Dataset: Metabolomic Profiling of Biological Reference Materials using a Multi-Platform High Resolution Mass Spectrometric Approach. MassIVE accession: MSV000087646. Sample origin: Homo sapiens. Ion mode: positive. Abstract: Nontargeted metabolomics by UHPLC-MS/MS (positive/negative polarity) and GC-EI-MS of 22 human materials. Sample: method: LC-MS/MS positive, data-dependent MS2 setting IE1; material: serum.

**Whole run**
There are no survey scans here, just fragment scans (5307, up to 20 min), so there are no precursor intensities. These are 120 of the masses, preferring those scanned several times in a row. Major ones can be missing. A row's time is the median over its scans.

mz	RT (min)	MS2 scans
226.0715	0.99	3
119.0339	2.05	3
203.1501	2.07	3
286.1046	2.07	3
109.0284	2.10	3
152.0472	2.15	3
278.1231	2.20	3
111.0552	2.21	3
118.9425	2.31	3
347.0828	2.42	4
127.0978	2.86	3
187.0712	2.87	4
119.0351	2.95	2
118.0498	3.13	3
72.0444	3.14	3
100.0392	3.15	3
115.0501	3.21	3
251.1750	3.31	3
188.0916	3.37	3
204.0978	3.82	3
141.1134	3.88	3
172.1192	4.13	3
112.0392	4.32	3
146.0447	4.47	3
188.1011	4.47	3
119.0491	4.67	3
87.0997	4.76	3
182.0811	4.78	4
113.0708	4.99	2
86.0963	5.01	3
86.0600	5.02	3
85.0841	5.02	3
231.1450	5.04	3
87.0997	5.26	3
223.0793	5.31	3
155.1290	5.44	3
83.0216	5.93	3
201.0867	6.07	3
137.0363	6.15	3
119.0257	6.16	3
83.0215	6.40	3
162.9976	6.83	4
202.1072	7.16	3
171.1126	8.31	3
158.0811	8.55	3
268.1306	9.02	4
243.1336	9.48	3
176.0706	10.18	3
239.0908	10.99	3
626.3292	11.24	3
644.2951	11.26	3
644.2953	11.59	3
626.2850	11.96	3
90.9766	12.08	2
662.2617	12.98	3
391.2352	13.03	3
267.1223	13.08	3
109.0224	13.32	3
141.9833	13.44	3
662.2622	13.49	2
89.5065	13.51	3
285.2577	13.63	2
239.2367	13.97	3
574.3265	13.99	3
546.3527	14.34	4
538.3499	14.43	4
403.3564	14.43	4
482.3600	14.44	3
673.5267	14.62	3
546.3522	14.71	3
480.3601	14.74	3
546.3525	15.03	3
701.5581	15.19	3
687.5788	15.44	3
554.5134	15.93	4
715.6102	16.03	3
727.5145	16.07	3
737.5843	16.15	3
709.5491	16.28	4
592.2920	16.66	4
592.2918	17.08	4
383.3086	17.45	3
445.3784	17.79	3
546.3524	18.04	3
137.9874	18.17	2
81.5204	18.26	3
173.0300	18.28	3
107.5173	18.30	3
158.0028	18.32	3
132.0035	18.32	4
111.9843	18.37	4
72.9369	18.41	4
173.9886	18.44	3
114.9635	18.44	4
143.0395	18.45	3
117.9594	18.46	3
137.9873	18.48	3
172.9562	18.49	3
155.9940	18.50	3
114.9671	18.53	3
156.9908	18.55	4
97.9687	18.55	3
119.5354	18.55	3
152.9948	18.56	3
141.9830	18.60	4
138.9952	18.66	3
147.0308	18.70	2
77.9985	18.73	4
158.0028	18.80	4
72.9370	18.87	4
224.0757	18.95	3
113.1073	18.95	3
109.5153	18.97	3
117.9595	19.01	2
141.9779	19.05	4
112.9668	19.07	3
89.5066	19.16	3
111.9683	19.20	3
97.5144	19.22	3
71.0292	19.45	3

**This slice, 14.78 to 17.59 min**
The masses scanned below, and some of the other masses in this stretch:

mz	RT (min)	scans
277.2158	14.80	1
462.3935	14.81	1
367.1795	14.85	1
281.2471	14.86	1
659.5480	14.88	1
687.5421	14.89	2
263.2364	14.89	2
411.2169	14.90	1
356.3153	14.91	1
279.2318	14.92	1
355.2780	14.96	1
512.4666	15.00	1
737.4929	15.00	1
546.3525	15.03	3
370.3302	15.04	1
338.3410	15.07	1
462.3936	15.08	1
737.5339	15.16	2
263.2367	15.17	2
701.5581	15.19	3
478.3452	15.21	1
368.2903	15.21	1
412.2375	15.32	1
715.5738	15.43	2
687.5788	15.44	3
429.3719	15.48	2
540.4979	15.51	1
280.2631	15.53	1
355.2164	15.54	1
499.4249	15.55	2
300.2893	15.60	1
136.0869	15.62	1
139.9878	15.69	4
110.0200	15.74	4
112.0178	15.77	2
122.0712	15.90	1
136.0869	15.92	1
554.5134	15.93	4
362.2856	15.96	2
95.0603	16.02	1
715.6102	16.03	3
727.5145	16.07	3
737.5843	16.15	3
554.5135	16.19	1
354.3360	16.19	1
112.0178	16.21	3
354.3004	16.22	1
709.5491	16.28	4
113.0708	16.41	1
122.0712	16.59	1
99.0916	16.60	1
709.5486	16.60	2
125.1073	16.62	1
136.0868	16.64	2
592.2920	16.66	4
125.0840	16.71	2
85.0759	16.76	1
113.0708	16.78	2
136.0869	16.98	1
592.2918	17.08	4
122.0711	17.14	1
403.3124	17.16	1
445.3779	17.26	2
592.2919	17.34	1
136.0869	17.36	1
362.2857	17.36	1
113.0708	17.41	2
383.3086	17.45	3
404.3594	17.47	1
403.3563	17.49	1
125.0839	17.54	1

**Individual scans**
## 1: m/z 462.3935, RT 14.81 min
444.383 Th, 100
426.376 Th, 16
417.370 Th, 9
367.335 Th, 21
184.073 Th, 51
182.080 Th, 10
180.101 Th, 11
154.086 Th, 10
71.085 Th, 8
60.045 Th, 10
Mass differences fit H2O to 444.383. Small ions: 71.085 C5H11+, 60.045 C2H6NO+. No confident formula. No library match.

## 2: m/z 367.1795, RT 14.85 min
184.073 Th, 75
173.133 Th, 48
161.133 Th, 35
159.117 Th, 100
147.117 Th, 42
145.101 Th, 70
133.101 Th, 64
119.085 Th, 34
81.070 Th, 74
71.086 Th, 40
Small ions: 173.133 C13H17+, 161.133 C12H17+, 159.117 C12H15+, 147.117 C11H15+, 145.101 C11H13+, 133.101 C10H13+, 119.085 C9H11+, 81.070 C6H9+, 71.086 C5H11+. No confident formula. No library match.

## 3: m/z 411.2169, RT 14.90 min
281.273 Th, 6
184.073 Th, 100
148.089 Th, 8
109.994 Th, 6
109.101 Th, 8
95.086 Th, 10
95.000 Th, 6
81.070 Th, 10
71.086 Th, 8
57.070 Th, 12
Small ions: 109.101 C8H13+, 95.086 C7H11+, 81.070 C6H9+, 71.086 C5H11+, 57.070 C4H9+. No confident formula. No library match.

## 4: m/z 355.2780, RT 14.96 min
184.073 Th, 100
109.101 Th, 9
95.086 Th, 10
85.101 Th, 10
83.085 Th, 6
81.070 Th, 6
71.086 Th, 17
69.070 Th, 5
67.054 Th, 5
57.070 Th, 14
Small ions: 109.101 C8H13+, 95.086 C7H11+, 85.101 C6H13+, 83.085 C6H11+, 81.070 C6H9+, 71.086 C5H11+, 57.070 C4H9+. No confident formula. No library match.

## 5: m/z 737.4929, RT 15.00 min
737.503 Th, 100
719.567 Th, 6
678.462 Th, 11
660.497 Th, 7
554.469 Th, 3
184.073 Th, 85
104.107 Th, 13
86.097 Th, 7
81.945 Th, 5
Small ions: 104.107 C5H14NO+, 86.097 C5H12N+. Possible markers: 104.107 (choline). No confident formula. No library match.

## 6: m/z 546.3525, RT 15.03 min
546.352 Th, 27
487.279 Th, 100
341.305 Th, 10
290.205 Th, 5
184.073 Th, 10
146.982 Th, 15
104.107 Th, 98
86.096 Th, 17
Ion C26H54NNaO7P+, likely [M+Na]+ of C26H54NO7P; structure open. Estimated probability 0.96. Class: Glycerophospholipids.
Peaks:
86.096 C5H12N+
104.107 C5H14NO+
146.982 C2H5NaO4P+
341.305 C21H41O3+
487.279 C23H45NaO7P+ (loss of C3H9N)
546.352 C26H54NNaO7P+ (precursor)

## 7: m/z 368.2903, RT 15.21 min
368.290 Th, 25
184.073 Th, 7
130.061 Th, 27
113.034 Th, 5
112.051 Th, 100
Ranked ion formulas (unconfirmed): C20H38N3O3+ 0.82. If right, neutral C20H37N3O3, [M+H]+. If C20H38N3O3+: assigned ions: 130.061 C4H8N3O2+, 113.034 C4H5N2O2+, 112.051 C4H6N3O+. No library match.

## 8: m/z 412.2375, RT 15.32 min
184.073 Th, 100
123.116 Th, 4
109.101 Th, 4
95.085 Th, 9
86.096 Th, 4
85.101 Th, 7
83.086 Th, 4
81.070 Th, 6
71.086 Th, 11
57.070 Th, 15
Small ions: 95.085 C7H11+, 85.101 C6H13+, 81.070 C6H9+, 71.086 C5H11+, 57.070 C4H9+. No confident formula. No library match.

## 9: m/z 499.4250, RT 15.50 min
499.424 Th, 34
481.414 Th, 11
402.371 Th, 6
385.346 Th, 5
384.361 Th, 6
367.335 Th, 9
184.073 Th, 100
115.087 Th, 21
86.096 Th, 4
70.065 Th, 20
Small ions: 115.087 C5H11N2O+, 70.065 C4H8N+. Possible markers: 70.065 (proline immonium). No confident formula. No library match.

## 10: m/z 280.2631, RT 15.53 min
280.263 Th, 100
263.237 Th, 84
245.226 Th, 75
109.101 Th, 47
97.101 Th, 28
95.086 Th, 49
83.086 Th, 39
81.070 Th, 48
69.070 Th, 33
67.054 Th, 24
Tentatively the lipid FA 18:2 amide (C18H33NO, [M+H]+). Estimated probability 0.62.
Peaks:
67.054 C5H7+
69.070 C5H9+
81.070 C6H9+
83.086 C6H11+
95.086 C7H11+
97.101 C7H13+
109.101 C8H13+
245.226 C18H29+ (loss of H2O + NH3)
263.237 C18H31O+ (loss of NH3)
280.263 C18H34NO+ (precursor)

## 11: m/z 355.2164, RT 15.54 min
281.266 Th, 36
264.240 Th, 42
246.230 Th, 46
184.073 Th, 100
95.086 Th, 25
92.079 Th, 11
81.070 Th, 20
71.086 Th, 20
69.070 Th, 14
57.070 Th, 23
Small ions: 95.086 C7H11+, 81.070 C6H9+, 71.086 C5H11+, 69.070 C5H9+, 57.070 C4H9+. No confident formula. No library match.

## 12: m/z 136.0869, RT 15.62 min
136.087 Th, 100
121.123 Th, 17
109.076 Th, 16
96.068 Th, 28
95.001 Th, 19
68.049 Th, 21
Ion C7H10N3+, likely [M+H]+ of C7H9N3; structure open. Estimated probability 0.90.
Peaks:
68.049 C4H6N+ (loss of C3H4N2)
109.076 C6H9N2+ (loss of HCN)
136.087 C7H10N3+ (precursor)
Candidates for C7H9N3 [M+H]+, with the chance of each:
3-methyl-5,6-dihydro-1H-cyclopenta[e][1,2,4]triazine, CC1=NNC2=CCCC2=N1 (0.18)
none of these (0.82)

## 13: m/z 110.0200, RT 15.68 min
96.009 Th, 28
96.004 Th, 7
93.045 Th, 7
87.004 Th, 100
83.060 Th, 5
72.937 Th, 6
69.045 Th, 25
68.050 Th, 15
Reads as inorganic or metal-containing ion. This scan alone may not settle the call. Estimated probability 0.90.

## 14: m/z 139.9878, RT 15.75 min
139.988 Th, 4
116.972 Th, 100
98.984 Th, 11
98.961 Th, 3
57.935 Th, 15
Reads as inorganic or metal-containing ion. Estimated probability 0.80.

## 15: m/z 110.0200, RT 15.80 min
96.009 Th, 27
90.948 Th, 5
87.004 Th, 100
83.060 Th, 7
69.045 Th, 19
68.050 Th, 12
Reads as inorganic or metal-containing ion. This scan alone may not settle the call. Estimated probability 0.90.

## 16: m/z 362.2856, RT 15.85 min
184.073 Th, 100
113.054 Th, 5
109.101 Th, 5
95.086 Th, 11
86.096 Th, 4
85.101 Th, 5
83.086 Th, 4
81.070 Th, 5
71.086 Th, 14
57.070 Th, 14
Small ions: 95.086 C7H11+, 85.101 C6H13+, 81.070 C6H9+, 71.086 C5H11+, 57.070 C4H9+. No confident formula. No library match.

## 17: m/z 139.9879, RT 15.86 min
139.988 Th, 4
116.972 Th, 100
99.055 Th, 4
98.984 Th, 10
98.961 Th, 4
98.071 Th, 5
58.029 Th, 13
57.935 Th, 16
Probably not a sample metabolite as such: nickel adduct ion, NiC4H6N2+. Estimated probability 0.60.

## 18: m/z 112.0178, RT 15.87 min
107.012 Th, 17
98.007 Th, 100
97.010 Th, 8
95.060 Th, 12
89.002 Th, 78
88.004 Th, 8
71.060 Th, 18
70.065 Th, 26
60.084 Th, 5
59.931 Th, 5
No confident formula. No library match.

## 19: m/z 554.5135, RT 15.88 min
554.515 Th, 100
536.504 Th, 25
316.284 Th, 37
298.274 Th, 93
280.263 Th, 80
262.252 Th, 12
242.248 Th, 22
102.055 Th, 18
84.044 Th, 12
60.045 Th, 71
Likely the lipid Cer 34:1;O3 (C34H67NO4, [M+H]+). Estimated probability 0.74.
Peaks:
60.045 C2H6NO+
84.044 C4H6NO+
102.055 C4H8NO2+
242.248 C15H32NO+
262.252 C18H32N+
280.263 C18H34NO+
298.274 C18H36NO2+
316.284 C18H38NO3+
536.504 C34H66NO3+ (loss of H2O)
554.515 C34H68NO4+ (precursor)

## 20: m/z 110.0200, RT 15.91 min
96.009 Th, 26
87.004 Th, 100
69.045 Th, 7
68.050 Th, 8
Reads as inorganic or metal-containing ion. This scan alone may not settle the call. Estimated probability 0.90.

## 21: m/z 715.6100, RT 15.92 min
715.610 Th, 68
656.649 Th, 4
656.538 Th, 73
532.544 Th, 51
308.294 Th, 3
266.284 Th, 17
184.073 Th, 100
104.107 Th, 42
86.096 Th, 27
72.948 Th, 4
Ion C41H84N2O5P+, likely [M+H-H2O]+ of C41H85N2O6P; structure open. Estimated probability 0.88.
Peaks:
86.096 C5H12N+
104.107 C5H14NO+
184.073 C5H15NO4P+
266.284 C18H36N+
532.544 C36H70NO+
656.538 C38H75NO5P+ (loss of C3H9N)
715.610 C41H84N2O5P+ (precursor)

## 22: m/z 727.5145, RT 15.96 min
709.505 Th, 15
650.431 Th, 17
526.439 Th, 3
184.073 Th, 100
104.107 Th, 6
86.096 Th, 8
Mass differences fit H2O to 709.505. Small ions: 104.107 C5H14NO+, 86.096 C5H12N+. No confident formula. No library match.

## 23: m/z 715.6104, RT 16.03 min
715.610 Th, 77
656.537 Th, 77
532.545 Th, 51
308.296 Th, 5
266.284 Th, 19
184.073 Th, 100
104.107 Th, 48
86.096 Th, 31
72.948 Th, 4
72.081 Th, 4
Ion C41H84N2O5P+, likely [M+H-H2O]+ of C41H85N2O6P; structure open. Estimated probability 0.88.
Peaks:
72.081 C4H10N+
86.096 C5H12N+
104.107 C5H14NO+
184.073 C5H15NO4P+
266.284 C18H36N+
532.545 C36H70NO+
656.537 C38H75NO5P+ (loss of C3H9N)
715.610 C41H84N2O5P+ (precursor)

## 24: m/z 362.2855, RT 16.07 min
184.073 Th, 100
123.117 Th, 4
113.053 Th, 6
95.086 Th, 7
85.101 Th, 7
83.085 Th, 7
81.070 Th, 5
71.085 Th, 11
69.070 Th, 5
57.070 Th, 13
Small ions: 95.086 C7H11+, 85.101 C6H13+, 83.085 C6H11+, 71.085 C5H11+, 69.070 C5H9+, 57.070 C4H9+. No confident formula. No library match.

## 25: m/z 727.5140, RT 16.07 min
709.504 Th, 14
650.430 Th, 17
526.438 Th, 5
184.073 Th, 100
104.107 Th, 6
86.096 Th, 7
Mass differences fit H2O to 709.504. Small ions: 104.107 C5H14NO+, 86.096 C5H12N+. Ranked ion formulas (unconfirmed): C36H77N2O8P2+ 0.30. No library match.

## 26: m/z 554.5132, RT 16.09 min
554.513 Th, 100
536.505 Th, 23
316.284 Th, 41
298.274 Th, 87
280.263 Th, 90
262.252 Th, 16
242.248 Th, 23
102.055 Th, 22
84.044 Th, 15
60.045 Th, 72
Likely the lipid Cer 34:1;O3 (C34H67NO4, [M+H]+). Estimated probability 0.74.
Peaks:
60.045 C2H6NO+
84.044 C4H6NO+
102.055 C4H8NO2+
242.248 C15H32NO+
262.252 C18H32N+
280.263 C18H34NO+
298.274 C18H36NO2+
316.284 C18H38NO3+
554.513 C34H68NO4+ (precursor)

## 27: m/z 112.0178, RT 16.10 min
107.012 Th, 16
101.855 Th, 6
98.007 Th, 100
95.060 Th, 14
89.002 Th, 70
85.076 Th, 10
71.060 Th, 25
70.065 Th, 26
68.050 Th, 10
No confident formula. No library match.

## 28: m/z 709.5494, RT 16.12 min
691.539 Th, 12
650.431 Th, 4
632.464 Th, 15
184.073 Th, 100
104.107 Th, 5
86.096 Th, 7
Tentatively the lipid PC 29:0 (C37H74NO8P, [M+NH4]+). Estimated probability 0.54.
Peaks:
86.096 C5H12N+
104.107 C5H14NO+
184.073 C5H15NO4P+
632.464 C34H67NO7P+
691.539 C37H76N2O7P+ (loss of H2O)

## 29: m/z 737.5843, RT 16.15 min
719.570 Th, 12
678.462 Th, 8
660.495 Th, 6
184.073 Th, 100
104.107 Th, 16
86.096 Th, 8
Small ions: 104.107 C5H14NO+, 86.096 C5H12N+. Possible markers: 104.107 (choline). No confident formula. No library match.

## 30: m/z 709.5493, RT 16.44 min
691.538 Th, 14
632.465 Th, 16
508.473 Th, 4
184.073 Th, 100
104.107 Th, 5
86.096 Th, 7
Tentatively the lipid PC 29:0 (C37H74NO8P, [M+NH4]+). Estimated probability 0.54.
Peaks:
86.096 C5H12N+
104.107 C5H14NO+
184.073 C5H15NO4P+
632.465 C34H67NO7P+
691.538 C37H76N2O7P+ (loss of H2O)

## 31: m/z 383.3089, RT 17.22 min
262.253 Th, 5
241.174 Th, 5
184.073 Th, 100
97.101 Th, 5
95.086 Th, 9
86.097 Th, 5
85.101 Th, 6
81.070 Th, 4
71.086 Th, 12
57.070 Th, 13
Small ions: 95.086 C7H11+, 85.101 C6H13+, 71.086 C5H11+, 57.070 C4H9+. No confident formula. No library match.

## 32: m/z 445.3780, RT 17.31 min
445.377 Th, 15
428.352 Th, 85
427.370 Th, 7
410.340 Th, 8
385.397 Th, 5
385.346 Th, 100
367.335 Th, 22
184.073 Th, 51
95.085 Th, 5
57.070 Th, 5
Mass differences fit NH3 to 428.352. Small ions: 95.085 C7H11+. No confident formula. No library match.

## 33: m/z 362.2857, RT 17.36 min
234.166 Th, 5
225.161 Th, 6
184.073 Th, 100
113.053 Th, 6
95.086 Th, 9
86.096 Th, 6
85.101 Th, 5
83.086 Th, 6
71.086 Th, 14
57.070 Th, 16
Small ions: 95.086 C7H11+, 86.096 C5H12N+, 85.101 C6H13+, 83.086 C6H11+, 71.086 C5H11+, 57.070 C4H9+. No confident formula. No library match.

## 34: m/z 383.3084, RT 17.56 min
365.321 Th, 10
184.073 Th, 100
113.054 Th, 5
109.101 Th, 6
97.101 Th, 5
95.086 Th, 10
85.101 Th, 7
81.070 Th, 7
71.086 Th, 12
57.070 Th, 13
Small ions: 109.101 C8H13+, 95.086 C7H11+, 85.101 C6H13+, 81.070 C6H9+, 71.086 C5H11+, 57.070 C4H9+. No confident formula. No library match.

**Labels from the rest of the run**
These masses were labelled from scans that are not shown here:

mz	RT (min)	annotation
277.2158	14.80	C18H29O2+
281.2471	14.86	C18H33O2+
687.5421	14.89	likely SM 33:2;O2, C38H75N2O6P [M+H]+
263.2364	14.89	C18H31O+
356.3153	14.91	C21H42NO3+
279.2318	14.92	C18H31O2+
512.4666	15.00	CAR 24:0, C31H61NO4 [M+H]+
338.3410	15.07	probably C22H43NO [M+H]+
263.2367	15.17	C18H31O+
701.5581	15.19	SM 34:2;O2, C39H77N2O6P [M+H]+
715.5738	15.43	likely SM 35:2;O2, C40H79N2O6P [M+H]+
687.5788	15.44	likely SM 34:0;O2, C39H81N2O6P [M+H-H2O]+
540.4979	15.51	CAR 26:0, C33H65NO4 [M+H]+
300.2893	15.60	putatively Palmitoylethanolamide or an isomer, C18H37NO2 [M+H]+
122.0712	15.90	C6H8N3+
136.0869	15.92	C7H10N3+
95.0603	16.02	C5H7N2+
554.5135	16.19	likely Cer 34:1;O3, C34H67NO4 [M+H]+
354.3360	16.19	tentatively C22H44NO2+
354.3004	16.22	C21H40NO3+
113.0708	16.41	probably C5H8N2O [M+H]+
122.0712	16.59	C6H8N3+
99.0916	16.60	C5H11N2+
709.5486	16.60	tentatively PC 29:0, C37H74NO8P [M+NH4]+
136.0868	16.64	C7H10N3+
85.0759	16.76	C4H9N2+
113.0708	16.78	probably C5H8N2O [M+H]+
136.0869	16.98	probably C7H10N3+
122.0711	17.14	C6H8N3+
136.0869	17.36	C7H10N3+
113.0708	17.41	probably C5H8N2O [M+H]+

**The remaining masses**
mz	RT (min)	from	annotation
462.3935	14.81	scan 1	not assigned
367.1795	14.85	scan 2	not assigned
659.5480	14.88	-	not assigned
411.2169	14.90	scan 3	not assigned
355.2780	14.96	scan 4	not assigned
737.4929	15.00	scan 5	not assigned
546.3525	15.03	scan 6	probably C26H54NO7P [M+Na]+
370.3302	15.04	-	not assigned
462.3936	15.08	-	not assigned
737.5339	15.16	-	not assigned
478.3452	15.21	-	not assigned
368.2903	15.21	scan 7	not assigned
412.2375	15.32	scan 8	not assigned
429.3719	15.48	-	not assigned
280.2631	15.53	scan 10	tentatively FA 18:2 amide, C18H33NO [M+H]+
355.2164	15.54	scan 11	not assigned
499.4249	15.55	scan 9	not assigned
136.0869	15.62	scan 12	probably C7H9N3 [M+H]+
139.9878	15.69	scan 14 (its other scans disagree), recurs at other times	probably an inorganic or metal-containing ion (perhaps background, or a peak's tail)
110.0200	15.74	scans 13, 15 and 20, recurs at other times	probably an inorganic or metal-containing ion (perhaps background, or a peak's tail)
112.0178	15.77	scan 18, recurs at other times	not assigned (perhaps background, or a peak's tail)
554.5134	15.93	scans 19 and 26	likely Cer 34:1;O3, C34H67NO4 [M+H]+
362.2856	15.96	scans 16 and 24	not assigned
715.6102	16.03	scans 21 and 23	probably C41H85N2O6P [M+H-H2O]+
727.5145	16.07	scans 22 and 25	not assigned
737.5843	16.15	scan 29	not assigned
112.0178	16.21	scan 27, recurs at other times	not assigned (perhaps background, or a peak's tail)
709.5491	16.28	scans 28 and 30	tentatively PC 29:0, C37H74NO8P [M+NH4]+
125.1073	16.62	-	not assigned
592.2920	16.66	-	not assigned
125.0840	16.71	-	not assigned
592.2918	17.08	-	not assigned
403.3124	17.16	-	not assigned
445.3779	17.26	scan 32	not assigned
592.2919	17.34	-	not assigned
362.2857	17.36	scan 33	not assigned
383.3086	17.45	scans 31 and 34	not assigned
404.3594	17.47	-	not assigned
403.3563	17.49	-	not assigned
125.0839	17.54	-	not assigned